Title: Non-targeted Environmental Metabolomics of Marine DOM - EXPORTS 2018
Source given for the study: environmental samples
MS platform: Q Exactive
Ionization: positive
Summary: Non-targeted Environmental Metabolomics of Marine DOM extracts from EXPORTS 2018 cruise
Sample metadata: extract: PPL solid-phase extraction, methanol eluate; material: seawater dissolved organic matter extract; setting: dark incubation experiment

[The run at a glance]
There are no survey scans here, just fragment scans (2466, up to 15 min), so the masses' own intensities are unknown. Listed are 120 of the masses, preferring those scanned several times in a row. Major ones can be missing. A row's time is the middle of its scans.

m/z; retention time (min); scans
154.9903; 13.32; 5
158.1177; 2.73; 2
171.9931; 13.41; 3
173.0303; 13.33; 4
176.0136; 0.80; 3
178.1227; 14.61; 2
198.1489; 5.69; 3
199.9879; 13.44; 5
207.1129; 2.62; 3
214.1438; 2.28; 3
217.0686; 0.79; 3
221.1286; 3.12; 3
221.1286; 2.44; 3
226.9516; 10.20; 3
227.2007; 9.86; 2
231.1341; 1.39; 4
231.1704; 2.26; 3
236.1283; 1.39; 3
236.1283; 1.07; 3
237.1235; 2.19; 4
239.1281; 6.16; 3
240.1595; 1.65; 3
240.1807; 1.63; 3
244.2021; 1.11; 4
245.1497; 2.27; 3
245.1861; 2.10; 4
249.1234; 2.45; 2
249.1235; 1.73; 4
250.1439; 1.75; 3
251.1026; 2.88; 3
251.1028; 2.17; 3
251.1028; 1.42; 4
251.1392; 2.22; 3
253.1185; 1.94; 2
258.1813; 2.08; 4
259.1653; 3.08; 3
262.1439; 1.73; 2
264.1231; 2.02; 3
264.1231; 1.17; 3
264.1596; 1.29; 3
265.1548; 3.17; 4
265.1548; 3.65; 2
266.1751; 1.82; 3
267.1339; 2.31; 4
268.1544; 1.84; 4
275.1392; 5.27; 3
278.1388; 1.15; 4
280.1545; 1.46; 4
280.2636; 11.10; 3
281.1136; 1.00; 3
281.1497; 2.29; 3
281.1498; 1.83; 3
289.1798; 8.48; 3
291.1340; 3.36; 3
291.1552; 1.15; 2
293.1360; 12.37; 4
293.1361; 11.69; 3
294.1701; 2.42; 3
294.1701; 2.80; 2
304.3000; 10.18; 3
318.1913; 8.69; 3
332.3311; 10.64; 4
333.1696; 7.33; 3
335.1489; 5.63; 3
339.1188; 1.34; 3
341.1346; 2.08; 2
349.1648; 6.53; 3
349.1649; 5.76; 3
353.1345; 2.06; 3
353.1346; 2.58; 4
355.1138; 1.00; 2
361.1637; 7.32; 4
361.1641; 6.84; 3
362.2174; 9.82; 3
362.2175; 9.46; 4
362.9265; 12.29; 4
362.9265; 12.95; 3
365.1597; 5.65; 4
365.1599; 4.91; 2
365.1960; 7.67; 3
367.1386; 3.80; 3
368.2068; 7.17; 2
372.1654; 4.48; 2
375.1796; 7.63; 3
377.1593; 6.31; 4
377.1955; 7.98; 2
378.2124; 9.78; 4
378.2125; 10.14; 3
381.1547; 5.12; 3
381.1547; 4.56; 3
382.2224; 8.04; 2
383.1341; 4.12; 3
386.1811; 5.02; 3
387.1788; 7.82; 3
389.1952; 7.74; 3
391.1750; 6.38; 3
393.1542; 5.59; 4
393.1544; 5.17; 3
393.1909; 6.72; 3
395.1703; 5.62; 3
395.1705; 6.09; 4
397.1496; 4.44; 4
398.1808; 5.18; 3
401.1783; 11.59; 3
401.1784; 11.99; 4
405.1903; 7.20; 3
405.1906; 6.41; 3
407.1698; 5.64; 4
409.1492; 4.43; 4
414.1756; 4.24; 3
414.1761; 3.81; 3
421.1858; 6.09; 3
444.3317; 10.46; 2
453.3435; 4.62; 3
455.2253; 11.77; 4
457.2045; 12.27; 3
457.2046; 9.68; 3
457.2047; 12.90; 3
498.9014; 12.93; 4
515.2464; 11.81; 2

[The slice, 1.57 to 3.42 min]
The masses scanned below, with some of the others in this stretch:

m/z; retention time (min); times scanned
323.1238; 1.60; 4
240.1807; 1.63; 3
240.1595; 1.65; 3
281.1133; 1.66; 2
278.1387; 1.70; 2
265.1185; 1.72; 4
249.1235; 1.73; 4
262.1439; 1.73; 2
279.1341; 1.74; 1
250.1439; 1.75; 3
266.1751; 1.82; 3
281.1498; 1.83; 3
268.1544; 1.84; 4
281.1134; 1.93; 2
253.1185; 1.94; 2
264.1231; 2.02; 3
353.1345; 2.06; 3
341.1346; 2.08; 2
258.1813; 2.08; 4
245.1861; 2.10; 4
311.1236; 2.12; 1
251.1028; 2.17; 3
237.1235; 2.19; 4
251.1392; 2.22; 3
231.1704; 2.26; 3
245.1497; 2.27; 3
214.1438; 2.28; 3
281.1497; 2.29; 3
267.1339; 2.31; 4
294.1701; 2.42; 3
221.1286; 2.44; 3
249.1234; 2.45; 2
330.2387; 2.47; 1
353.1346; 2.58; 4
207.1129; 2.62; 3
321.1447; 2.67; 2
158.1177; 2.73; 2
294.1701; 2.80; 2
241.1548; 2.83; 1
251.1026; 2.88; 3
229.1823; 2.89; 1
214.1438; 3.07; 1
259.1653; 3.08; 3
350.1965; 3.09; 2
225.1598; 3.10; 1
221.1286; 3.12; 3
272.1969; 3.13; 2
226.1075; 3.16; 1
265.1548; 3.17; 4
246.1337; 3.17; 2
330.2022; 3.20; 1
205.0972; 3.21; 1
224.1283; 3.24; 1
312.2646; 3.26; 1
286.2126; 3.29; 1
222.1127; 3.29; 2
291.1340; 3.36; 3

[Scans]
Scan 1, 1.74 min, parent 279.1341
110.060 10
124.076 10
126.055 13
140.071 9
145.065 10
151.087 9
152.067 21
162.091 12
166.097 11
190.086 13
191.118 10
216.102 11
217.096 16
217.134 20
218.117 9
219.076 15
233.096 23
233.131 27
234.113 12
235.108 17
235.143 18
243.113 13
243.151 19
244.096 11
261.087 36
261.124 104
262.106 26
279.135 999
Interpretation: The ion is C14H19N2O4+.
Annotated peaks:
  110.060 C6H8NO+ loss of C8H11NO3
  124.076 C7H10NO+ loss of C7H9NO3
  126.055 C6H8NO2+ loss of C8H11NO2
  140.071 C7H10NO2+ loss of C7H9NO2
  145.065 C10H9O+ loss of C4H10N2O3
  151.087 C8H11N2O+ loss of C6H8O3
  162.091 C10H12NO+ loss of C4H7NO3
  190.086 C11H12NO2+ loss of C3H7NO2
  191.118 C11H15N2O+ loss of C3H4O3
  216.102 C13H14NO2+ loss of CH5NO2
  217.096 C12H13N2O2+ loss of C2H6O2
  217.134 C13H17N2O+ loss of CH2O3
  218.117 C13H16NO2+ loss of CH3NO2
  219.076 C11H11N2O3+ loss of C3H8O
  234.113 C13H16NO3+ loss of CH3NO
  235.108 C12H15N2O3+ loss of C2H4O
  243.113 C14H15N2O2+ loss of 2 H2O
  261.124 C14H17N2O3+ loss of H2O
  279.135 C14H19N2O4+ (precursor)

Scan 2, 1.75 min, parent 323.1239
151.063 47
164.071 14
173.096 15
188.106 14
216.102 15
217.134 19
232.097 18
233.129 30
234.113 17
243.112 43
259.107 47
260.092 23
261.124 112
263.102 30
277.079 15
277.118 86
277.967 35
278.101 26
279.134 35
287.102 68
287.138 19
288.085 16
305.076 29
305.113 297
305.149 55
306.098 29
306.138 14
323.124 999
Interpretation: The ion is C15H19N2O6+.
Annotated peaks:
  151.063 C8H9NO2+•
  164.071 C9H10NO2+ loss of C6H9NO4
  173.096 C12H13O+ loss of C3H6N2O5
  188.106 C12H14NO+ loss of C3H5NO5
  216.102 C13H14NO2+ loss of C2H5NO4
  217.134 C13H17N2O+ loss of C2H2O5
  232.097 C13H14NO3+ loss of C2H5NO3
  233.129 C13H17N2O2+ loss of C2H2O4
  234.113 C13H16NO3+ loss of C2H3NO3
  243.112 C14H15N2O2+ loss of CH4O4
  259.107 C14H15N2O3+ loss of CH2O2 + H2O
  260.092 C14H14NO4+ loss of CH5NO2
  261.124 C14H17N2O3+ loss of CH2O3
  263.102 C13H15N2O4+ loss of C2H4O2
  277.118 C14H17N2O4+ loss of CH2O2
  279.134 C14H19N2O4+ loss of CO2
  287.102 C15H15N2O4+ loss of 2 H2O
  305.113 C15H17N2O5+ loss of H2O
  323.124 C15H19N2O6+ (precursor)

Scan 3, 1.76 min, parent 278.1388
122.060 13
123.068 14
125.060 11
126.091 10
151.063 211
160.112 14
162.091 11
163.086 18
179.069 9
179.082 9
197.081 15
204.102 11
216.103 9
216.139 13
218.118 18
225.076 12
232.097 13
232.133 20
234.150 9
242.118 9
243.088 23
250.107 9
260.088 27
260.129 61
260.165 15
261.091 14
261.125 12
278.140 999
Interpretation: The ion is C15H20NO4+.
Annotated peaks:
  122.060 C7H8NO+ loss of C8H12O3
  125.060 C7H9O2+ loss of C8H11NO2
  126.091 C7H12NO+ loss of C8H8O3
  151.063 C8H9NO2+•
  160.112 C11H14N+ loss of C4H6O4
  162.091 C10H12NO+ loss of C5H8O3
  197.081 C10H13O4+ loss of C5H7N
  204.102 C12H14NO2+ loss of C3H6O2
  216.103 C13H14NO2+ loss of C2H6O2
  216.139 C14H18NO+ loss of CH2O3
  218.118 C13H16NO2+ loss of C2H4O2
  232.097 C13H14NO3+ loss of C2H6O
  232.133 C14H18NO2+ loss of CH2O2
  234.150 C14H20NO2+ loss of CO2
  242.118 C15H16NO2+ loss of 2 H2O
  250.107 C13H16NO4+ loss of C2H4
  260.129 C15H18NO3+ loss of H2O
  278.140 C15H20NO4+ (precursor)

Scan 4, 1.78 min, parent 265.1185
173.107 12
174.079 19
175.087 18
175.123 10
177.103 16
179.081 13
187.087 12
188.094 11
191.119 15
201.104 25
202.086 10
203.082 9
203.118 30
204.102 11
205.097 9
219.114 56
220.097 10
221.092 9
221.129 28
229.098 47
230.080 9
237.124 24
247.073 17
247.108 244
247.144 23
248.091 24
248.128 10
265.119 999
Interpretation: The ion is C13H17N2O4+.
Annotated peaks:
  173.107 C11H13N2+ loss of C2H4O4
  175.087 C10H11N2O+ loss of C3H6O3
  177.103 C10H13N2O+ loss of C3H4O3
  179.081 C9H11N2O2+ loss of C4H6O2
  187.087 C11H11N2O+ loss of C2H6O3
  191.119 C11H15N2O+ loss of C2H2O3
  203.118 C12H15N2O+ loss of CH2O3
  204.102 C12H14NO2+ loss of CH3NO2
  219.114 C12H15N2O2+ loss of CH2O2
  221.129 C12H17N2O2+ loss of CO2
  229.098 C13H13N2O2+ loss of 2 H2O
  237.124 C12H17N2O3+ loss of CO
  247.108 C13H15N2O3+ loss of H2O
  248.091 C13H14NO4+ loss of NH3
  265.119 C13H17N2O4+ (precursor)

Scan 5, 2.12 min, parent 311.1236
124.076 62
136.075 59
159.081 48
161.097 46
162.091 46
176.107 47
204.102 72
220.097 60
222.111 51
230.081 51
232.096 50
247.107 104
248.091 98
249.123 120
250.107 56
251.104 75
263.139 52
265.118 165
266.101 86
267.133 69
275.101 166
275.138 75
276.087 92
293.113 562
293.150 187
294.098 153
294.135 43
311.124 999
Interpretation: C14H19N2O6+; most likely C14H18N2O6 as [M+H]+. No structure assigned.
Annotated peaks:
  124.076 C7H10NO+ loss of C7H9NO5
  136.075 C8H10NO+ loss of C6H9NO5
  159.081 C11H11O+ loss of C3H8N2O5
  161.097 C11H13O+ loss of C3H6N2O5
  162.091 C10H12NO+ loss of C4H7NO5
  176.107 C11H14NO+ loss of C3H5NO5
  204.102 C12H14NO2+ loss of C2H5NO4
  220.097 C12H14NO3+ loss of C2H5NO3
  230.081 C13H12NO3+
  232.096 C13H14NO3+ loss of CH5NO3
  248.091 C13H14NO4+ loss of CH5NO2
  249.123 C13H17N2O3+ loss of CH2O3
  250.107 C13H16NO4+ loss of CH3NO2
  265.118 C13H17N2O4+ loss of CH2O2
  276.087 C14H14NO5+ loss of H2O + NH3
  293.113 C14H17N2O5+ loss of H2O
  294.098 C14H16NO6+ loss of NH3
  311.124 C14H19N2O6+ (precursor)

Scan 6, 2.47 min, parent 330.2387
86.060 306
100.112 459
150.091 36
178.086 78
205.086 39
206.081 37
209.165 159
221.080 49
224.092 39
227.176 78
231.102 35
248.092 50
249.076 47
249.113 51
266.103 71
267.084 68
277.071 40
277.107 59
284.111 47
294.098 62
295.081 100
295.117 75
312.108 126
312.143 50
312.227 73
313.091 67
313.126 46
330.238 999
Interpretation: C16H32N3O4+; most likely C16H31N3O4 as [M+H]+. No structure assigned. This scan alone may not settle the call.
Annotated peaks:
  86.060 C4H8NO+
  100.112 C6H14N+
  150.091 C9H12NO+
  178.086 C10H12NO2+
  209.165 C12H21N2O+ loss of C4H11NO3
  227.176 C12H23N2O2+ loss of C4H9NO2
  312.227 C16H30N3O3+ loss of H2O
  330.238 C16H32N3O4+ (precursor)

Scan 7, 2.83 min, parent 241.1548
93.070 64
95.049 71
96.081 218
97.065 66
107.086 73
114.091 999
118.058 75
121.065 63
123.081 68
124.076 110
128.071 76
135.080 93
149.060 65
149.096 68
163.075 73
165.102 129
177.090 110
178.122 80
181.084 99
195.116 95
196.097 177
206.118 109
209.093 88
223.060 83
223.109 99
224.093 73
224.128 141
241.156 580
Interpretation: Mass differences fit NH3 to 224.128, H2O + NH3 to 206.118, C2H7N to 196.097. Tentative formulas, best first: C12H21N2O3+, score 0.86. Top candidate: [M+H]+ of C12H20N2O3. If C12H21N2O3+: peaks explained: 224.128 C12H18NO3+, 206.118 C12H16NO2+, 196.097 C10H14NO3+, 178.122 C11H16NO+, 177.090 C11H13O2+, 165.102 C9H13N2O+, 163.075 C10H11O2+, 149.096 C10H13O+, 149.060 C9H9O2+, 135.080 C9H11O+, 128.071 C6H10NO2+, 124.076 C7H10NO+, 121.065 C8H9O+, 114.091 C6H12NO+, 107.086 C8H11+, 97.065 C6H9O+, 96.081 C6H10N+, 95.049 C6H7O+, 93.070 C7H9+. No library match.

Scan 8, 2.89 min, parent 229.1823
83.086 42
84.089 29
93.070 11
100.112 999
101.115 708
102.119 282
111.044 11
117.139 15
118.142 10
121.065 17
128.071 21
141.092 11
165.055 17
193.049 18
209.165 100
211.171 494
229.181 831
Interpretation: The ion is C12H23N2O2+. What was isolated is the M+2 isotope of that ion.

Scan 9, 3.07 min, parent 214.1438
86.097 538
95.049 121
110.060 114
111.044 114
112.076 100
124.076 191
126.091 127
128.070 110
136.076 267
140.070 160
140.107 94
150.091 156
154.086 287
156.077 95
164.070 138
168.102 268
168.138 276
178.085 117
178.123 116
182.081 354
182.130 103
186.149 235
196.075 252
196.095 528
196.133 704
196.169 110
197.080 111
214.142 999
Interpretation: Mass differences fit H2O to 196.133, CO to 186.149, CH2O2 to 168.138, C2H6O to 168.102. By mass alone: 168.138 C10H18NO+, 156.077 C6H10N3O2+, 154.086 C8H12NO2+, 140.107 C8H14NO+, 140.070 C7H10NO2+, 126.091 C7H12NO+, 124.076 C7H10NO+, 112.076 C6H10NO+, 111.044 C6H7O2+, 110.060 C6H8NO+, 95.049 C6H7O+, 86.097 C5H12N+. No confident formula. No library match.

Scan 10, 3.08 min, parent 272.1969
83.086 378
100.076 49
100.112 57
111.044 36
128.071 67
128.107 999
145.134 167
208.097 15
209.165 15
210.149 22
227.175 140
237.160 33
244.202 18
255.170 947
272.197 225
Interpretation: The ion is C13H26N3O3+. Likely class: Carboxylic acids and derivatives.
Annotated peaks:
  83.086 C6H11+ loss of C7H15N3O3
  100.076 C5H10NO+ loss of C8H16N2O2
  100.112 C6H14N+ loss of C7H12N2O3
  128.071 C6H10NO2+ loss of C7H16N2O
  128.107 C7H14NO+ loss of C6H12N2O2
  145.134 C7H17N2O+ loss of C6H9NO2
  227.175 C12H23N2O2+ loss of CH3NO
  255.170 C13H23N2O3+ loss of NH3
  272.197 C13H26N3O3+ (precursor)

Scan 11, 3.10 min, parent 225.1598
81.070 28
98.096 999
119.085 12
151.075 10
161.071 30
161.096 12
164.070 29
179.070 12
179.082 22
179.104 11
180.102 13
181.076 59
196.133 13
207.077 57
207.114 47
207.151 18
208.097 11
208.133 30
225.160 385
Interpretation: The ion is C12H21N2O2+.
Annotated peaks:
  98.096 C6H12N+ loss of C6H9NO2
  225.160 C12H21N2O2+ (precursor)

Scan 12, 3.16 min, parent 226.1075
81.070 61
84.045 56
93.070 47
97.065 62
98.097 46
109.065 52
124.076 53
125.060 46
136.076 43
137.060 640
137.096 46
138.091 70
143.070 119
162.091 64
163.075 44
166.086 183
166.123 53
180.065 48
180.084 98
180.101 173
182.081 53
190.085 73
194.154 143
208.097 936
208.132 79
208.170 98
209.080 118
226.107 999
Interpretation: C11H16NO4+; most likely C11H15NO4 as [M+H]+. No structure assigned.
Annotated peaks:
  81.070 C6H9+ loss of C5H7NO4
  84.045 C4H6NO+ loss of C7H10O3
  93.070 C7H9+ loss of C4H7NO4
  97.065 C6H9O+ loss of C5H7NO3
  98.097 C6H12N+ loss of C5H4O4
  109.065 C7H9O+ loss of C4H7NO3
  124.076 C7H10NO+ loss of C4H6O3
  125.060 C7H9O2+ loss of C4H7NO2
  136.076 C8H10NO+ loss of C3H6O3
  137.060 C8H9O2+ loss of C3H7NO2
  137.096 C9H13O+ loss of C2H3NO3
  138.091 C8H12NO+ loss of C3H4O3
  143.070 C7H11O3+ loss of C4H5NO
  162.091 C10H12NO+ loss of CH2O2 + H2O
  163.075 C10H11O2+ loss of CH5NO2
  166.086 C9H12NO2+ loss of C2H4O2
  180.065 C9H10NO3+ loss of C2H6O
  180.101 C10H14NO2+ loss of CH2O2
  182.081 C9H12NO3+ loss of C2H4O
  190.085 C11H12NO2+ loss of 2 H2O
  208.097 C11H14NO3+ loss of H2O
  209.080 C11H13O4+ loss of NH3
  226.107 C11H16NO4+ (precursor)

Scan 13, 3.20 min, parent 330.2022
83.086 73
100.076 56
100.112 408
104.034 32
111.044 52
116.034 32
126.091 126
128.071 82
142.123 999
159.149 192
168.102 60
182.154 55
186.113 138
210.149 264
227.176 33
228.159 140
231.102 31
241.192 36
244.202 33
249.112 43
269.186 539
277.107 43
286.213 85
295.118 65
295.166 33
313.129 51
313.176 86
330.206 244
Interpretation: The ion is C15H28N3O5+.
Annotated peaks:
  83.086 C6H11+
  100.076 C5H10NO+
  100.112 C6H14N+
  111.044 C6H7O2+
  126.091 C7H12NO+
  128.071 C6H10NO2+
  142.123 C8H16NO+ loss of C7H12N2O4
  159.149 C8H19N2O+ loss of C7H9NO4
  168.102 C9H14NO2+ loss of C6H14N2O3
  182.154 C11H20NO+ loss of C4H8N2O4
  186.113 C9H16NO3+ loss of C6H12N2O2
  210.149 C12H20NO2+ loss of C3H8N2O3
  228.159 C12H22NO3+ loss of C3H6N2O2
  269.186 C14H25N2O3+ loss of CH3NO2
  286.213 C14H28N3O3+ loss of CO2
  313.176 C15H25N2O5+ loss of NH3
  330.206 C15H28N3O5+ (precursor)

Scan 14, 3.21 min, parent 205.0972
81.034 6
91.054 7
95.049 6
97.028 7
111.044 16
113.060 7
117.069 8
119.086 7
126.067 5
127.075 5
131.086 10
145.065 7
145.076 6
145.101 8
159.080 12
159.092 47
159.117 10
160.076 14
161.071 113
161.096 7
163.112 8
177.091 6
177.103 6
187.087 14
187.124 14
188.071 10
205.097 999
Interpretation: The ion is C11H13N2O2+.
Annotated peaks:
  81.034 C5H5O+ loss of C6H8N2O
  91.054 C7H7+ loss of C4H6N2O2
  95.049 C6H7O+ loss of C5H6N2O
  97.028 C5H5O2+ loss of C6H8N2
  111.044 C6H7O2+ loss of C5H6N2
  113.060 C6H9O2+ loss of C5H4N2
  117.069 C9H9+ loss of C2H4N2O2
  119.086 C9H11+ loss of C2H2N2O2
  127.075 C7H11O2+ loss of C4H2N2
  131.086 C10H11+ loss of CH2N2O2
  145.065 C10H9O+ loss of CH4N2O
  145.076 C9H9N2+ loss of C2H4O2
  159.092 C10H11N2+ loss of CH2O2
  160.076 C10H10NO+ loss of CH3NO
  161.071 C9H9N2O+ loss of C2H4O
  177.103 C10H13N2O+ loss of CO
  187.087 C11H11N2O+ loss of H2O
  188.071 C11H10NO2+ loss of NH3
  205.097 C11H13N2O2+ (precursor)

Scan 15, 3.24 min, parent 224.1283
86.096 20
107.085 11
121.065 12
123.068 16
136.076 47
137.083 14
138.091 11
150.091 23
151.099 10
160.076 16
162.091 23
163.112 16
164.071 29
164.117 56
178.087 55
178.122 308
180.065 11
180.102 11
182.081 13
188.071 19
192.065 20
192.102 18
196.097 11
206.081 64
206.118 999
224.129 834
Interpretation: The ion is C12H18NO3+. Likely class: Carboxylic acids and derivatives.
Annotated peaks:
  136.076 C8H10NO+ loss of C4H8O2
  178.087 C10H12NO2+ loss of C2H6O
  178.122 C11H16NO+ loss of CH2O2
  206.118 C12H16NO2+ loss of H2O
  224.129 C12H18NO3+ (precursor)

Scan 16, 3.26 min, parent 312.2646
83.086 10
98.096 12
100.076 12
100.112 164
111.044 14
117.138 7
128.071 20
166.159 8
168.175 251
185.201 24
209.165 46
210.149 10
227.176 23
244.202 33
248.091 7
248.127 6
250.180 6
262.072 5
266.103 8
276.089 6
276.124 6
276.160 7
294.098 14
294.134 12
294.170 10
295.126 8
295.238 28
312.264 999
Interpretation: The ion is C17H34N3O2+.
Annotated peaks:
  83.086 C6H11+
  98.096 C6H12N+
  100.076 C5H10NO+
  100.112 C6H14N+
  111.044 C6H7O2+
  128.071 C6H10NO2+ loss of C11H24N2
  168.175 C11H22N+ loss of C6H12N2O2
  185.201 C11H25N2+ loss of C6H9NO2
  209.165 C12H21N2O+ loss of C5H13NO
  210.149 C12H20NO2+ loss of C5H14N2
  227.176 C12H23N2O2+ loss of C5H11N
  244.202 C12H26N3O2+ loss of C5H8
  295.238 C17H31N2O2+ loss of NH3
  312.264 C17H34N3O2+ (precursor)

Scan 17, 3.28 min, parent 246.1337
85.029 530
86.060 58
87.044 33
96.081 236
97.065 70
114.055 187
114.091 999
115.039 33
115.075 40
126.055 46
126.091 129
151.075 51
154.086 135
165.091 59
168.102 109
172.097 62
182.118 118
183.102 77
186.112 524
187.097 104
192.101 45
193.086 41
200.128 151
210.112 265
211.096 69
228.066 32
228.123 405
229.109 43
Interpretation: acylcarnitine; CAR 4:1;O; C11H19NO5; [M+H]+.
Annotated peaks:
  85.029 C4H5O2+ loss of C7H15NO3
  86.060 C4H8NO+ loss of C7H12O4
  96.081 C6H10N+ loss of C5H10O5
  97.065 C6H9O+ loss of C5H11NO4
  114.055 C5H8NO2+ loss of C6H12O3
  114.091 C6H12NO+ loss of C5H8O4
  115.075 C6H11O2+ loss of C5H9NO3
  126.055 C6H8NO2+ loss of C5H12O3
  126.091 C7H12NO+ loss of C4H8O4
  151.075 C9H11O2+
  154.086 C8H12NO2+ loss of C3H8O3
  165.091 C10H13O2+
  168.102 C9H14NO2+ loss of C2H6O3
  172.097 C8H14NO3+ loss of C3H6O2
  182.118 C10H16NO2+ loss of CH2O2 + H2O
  183.102 C10H15O3+ loss of CH5NO2
  186.112 C9H16NO3+ loss of C2H4O2
  187.097 C9H15O4+ loss of C2H5NO
  192.101 C11H14NO2+ loss of 3 H2O
  193.086 C11H13O3+ loss of 2 H2O + NH3
  200.128 C10H18NO3+ loss of CH2O2
  210.112 C11H16NO3+ loss of 2 H2O
  211.096 C11H15O4+ loss of H2O + NH3
  228.123 C11H18NO4+ loss of H2O

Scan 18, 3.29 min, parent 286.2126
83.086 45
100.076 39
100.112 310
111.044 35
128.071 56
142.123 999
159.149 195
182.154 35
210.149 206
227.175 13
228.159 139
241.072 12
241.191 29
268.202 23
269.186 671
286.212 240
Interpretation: C14H28N3O3+; most likely C14H27N3O3 as [M+H]+. No structure assigned.
Annotated peaks:
  83.086 C6H11+
  100.112 C6H14N+ loss of C8H14N2O3
  128.071 C6H10NO2+ loss of C8H18N2O
  142.123 C8H16NO+ loss of C6H12N2O2
  159.149 C8H19N2O+ loss of C6H9NO2
  210.149 C12H20NO2+ loss of C2H8N2O
  228.159 C12H22NO3+ loss of C2H6N2
  269.186 C14H25N2O3+ loss of NH3
  286.212 C14H28N3O3+ (precursor)
Possible structures for C14H27N3O3 [M+H]+ (probability):
  CC(=O)NCCCCCCNC(=O)CCCCC(N)=O (in silico) (0.19)
  something else (0.81)

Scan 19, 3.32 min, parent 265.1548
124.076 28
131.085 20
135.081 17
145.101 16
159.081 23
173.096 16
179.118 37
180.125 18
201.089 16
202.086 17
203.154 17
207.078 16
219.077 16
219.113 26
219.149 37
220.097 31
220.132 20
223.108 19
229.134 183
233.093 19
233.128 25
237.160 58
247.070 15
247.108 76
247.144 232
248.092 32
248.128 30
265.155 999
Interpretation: The ion is C14H21N2O3+.
Annotated peaks:
  124.076 C7H10NO+ loss of C7H11NO2
  131.085 C10H11+ loss of C4H10N2O3
  135.081 C9H11O+ loss of C5H10N2O2
  145.101 C11H13+ loss of C3H8N2O3
  159.081 C11H11O+ loss of C3H10N2O2
  173.096 C12H13O+ loss of C2H8N2O2
  179.118 C10H15N2O+ loss of C4H6O2
  202.086 C12H12NO2+
  203.154 C13H19N2+ loss of CH2O3
  219.113 C12H15N2O2+ loss of C2H6O
  219.149 C13H19N2O+ loss of CH2O2
  220.097 C12H14NO3+ loss of C2H7N
  223.108 C11H15N2O3+ loss of C3H6
  229.134 C14H17N2O+ loss of 2 H2O
  233.128 C13H17N2O2+ loss of CH4O
  237.160 C13H21N2O2+ loss of CO
  247.144 C14H19N2O2+ loss of H2O
  248.128 C14H18NO3+ loss of NH3
  265.155 C14H21N2O3+ (precursor)

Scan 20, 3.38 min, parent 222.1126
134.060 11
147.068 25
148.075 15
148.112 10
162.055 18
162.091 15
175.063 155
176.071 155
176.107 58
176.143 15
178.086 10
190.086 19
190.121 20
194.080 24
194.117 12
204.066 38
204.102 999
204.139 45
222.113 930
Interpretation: C12H16NO3+; most likely C12H15NO3 as [M+H]+. No structure assigned.
Annotated peaks:
  175.063 C10H9NO2+•
  176.071 C10H10NO2+ loss of C2H6O
  176.107 C11H14NO+ loss of CH2O2
  204.102 C12H14NO2+ loss of H2O
  222.113 C12H16NO3+ (precursor)

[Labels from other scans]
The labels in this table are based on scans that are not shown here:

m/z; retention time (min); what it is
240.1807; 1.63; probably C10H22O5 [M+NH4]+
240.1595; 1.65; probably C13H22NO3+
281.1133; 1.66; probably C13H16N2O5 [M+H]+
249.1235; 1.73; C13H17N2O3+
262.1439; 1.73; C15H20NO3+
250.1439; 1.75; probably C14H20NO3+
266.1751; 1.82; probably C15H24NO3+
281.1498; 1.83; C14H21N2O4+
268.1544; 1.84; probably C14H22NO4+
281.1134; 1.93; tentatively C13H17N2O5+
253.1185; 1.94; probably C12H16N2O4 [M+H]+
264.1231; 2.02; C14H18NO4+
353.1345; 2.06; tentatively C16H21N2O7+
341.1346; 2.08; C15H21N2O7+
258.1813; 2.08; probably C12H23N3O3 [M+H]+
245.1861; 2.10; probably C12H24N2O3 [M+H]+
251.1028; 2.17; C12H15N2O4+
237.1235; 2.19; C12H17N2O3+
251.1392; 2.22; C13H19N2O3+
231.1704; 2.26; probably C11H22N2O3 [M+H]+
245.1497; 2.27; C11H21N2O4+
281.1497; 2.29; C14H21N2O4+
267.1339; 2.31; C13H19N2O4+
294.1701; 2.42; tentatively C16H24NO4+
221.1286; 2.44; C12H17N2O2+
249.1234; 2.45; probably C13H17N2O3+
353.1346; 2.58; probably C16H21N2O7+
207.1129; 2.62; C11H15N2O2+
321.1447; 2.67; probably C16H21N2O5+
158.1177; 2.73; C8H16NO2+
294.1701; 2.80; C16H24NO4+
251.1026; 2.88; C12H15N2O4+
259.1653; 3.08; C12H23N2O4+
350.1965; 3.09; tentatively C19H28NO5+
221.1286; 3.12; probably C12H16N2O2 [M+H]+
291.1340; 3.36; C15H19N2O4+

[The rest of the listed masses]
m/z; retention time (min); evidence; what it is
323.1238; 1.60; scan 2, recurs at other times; C15H19N2O6+ (perhaps background, or a peak's tail)
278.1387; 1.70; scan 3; C15H20NO4+
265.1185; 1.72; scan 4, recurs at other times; C13H17N2O4+ (perhaps background, or a peak's tail)
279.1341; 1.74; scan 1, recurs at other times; C14H19N2O4+ (perhaps background, or a peak's tail)
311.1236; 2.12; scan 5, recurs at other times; probably C14H18N2O6 [M+H]+ (perhaps background, or a peak's tail)
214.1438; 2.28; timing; probably [M+H-NH3]+ of the molecule that gives 231.1704 (C11H22N2O3)
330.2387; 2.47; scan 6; probably C16H31N3O4 [M+H]+
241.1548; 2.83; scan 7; unlabelled
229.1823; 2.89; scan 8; perhaps an isotope peak of C12H23N2O2+
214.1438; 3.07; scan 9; unlabelled
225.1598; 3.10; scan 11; C12H21N2O2+
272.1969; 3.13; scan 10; C13H26N3O3+
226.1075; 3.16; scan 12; probably C11H15NO4 [M+H]+
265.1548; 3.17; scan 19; C14H21N2O3+
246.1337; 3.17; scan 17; CAR 4:1;O, C11H19NO5 [M+H]+
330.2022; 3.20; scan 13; C15H28N3O5+
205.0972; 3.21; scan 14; C11H13N2O2+
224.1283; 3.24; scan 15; C12H18NO3+
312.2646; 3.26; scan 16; C17H34N3O2+
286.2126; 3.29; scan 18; probably C14H27N3O3 [M+H]+
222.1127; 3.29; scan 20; probably C12H15NO3 [M+H]+

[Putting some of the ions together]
- At 2.26 min, 2 masses probably come from one molecule, C11H22N2O3: 231.1704 [M+H]+ and 214.1438 [M+H-NH3]+.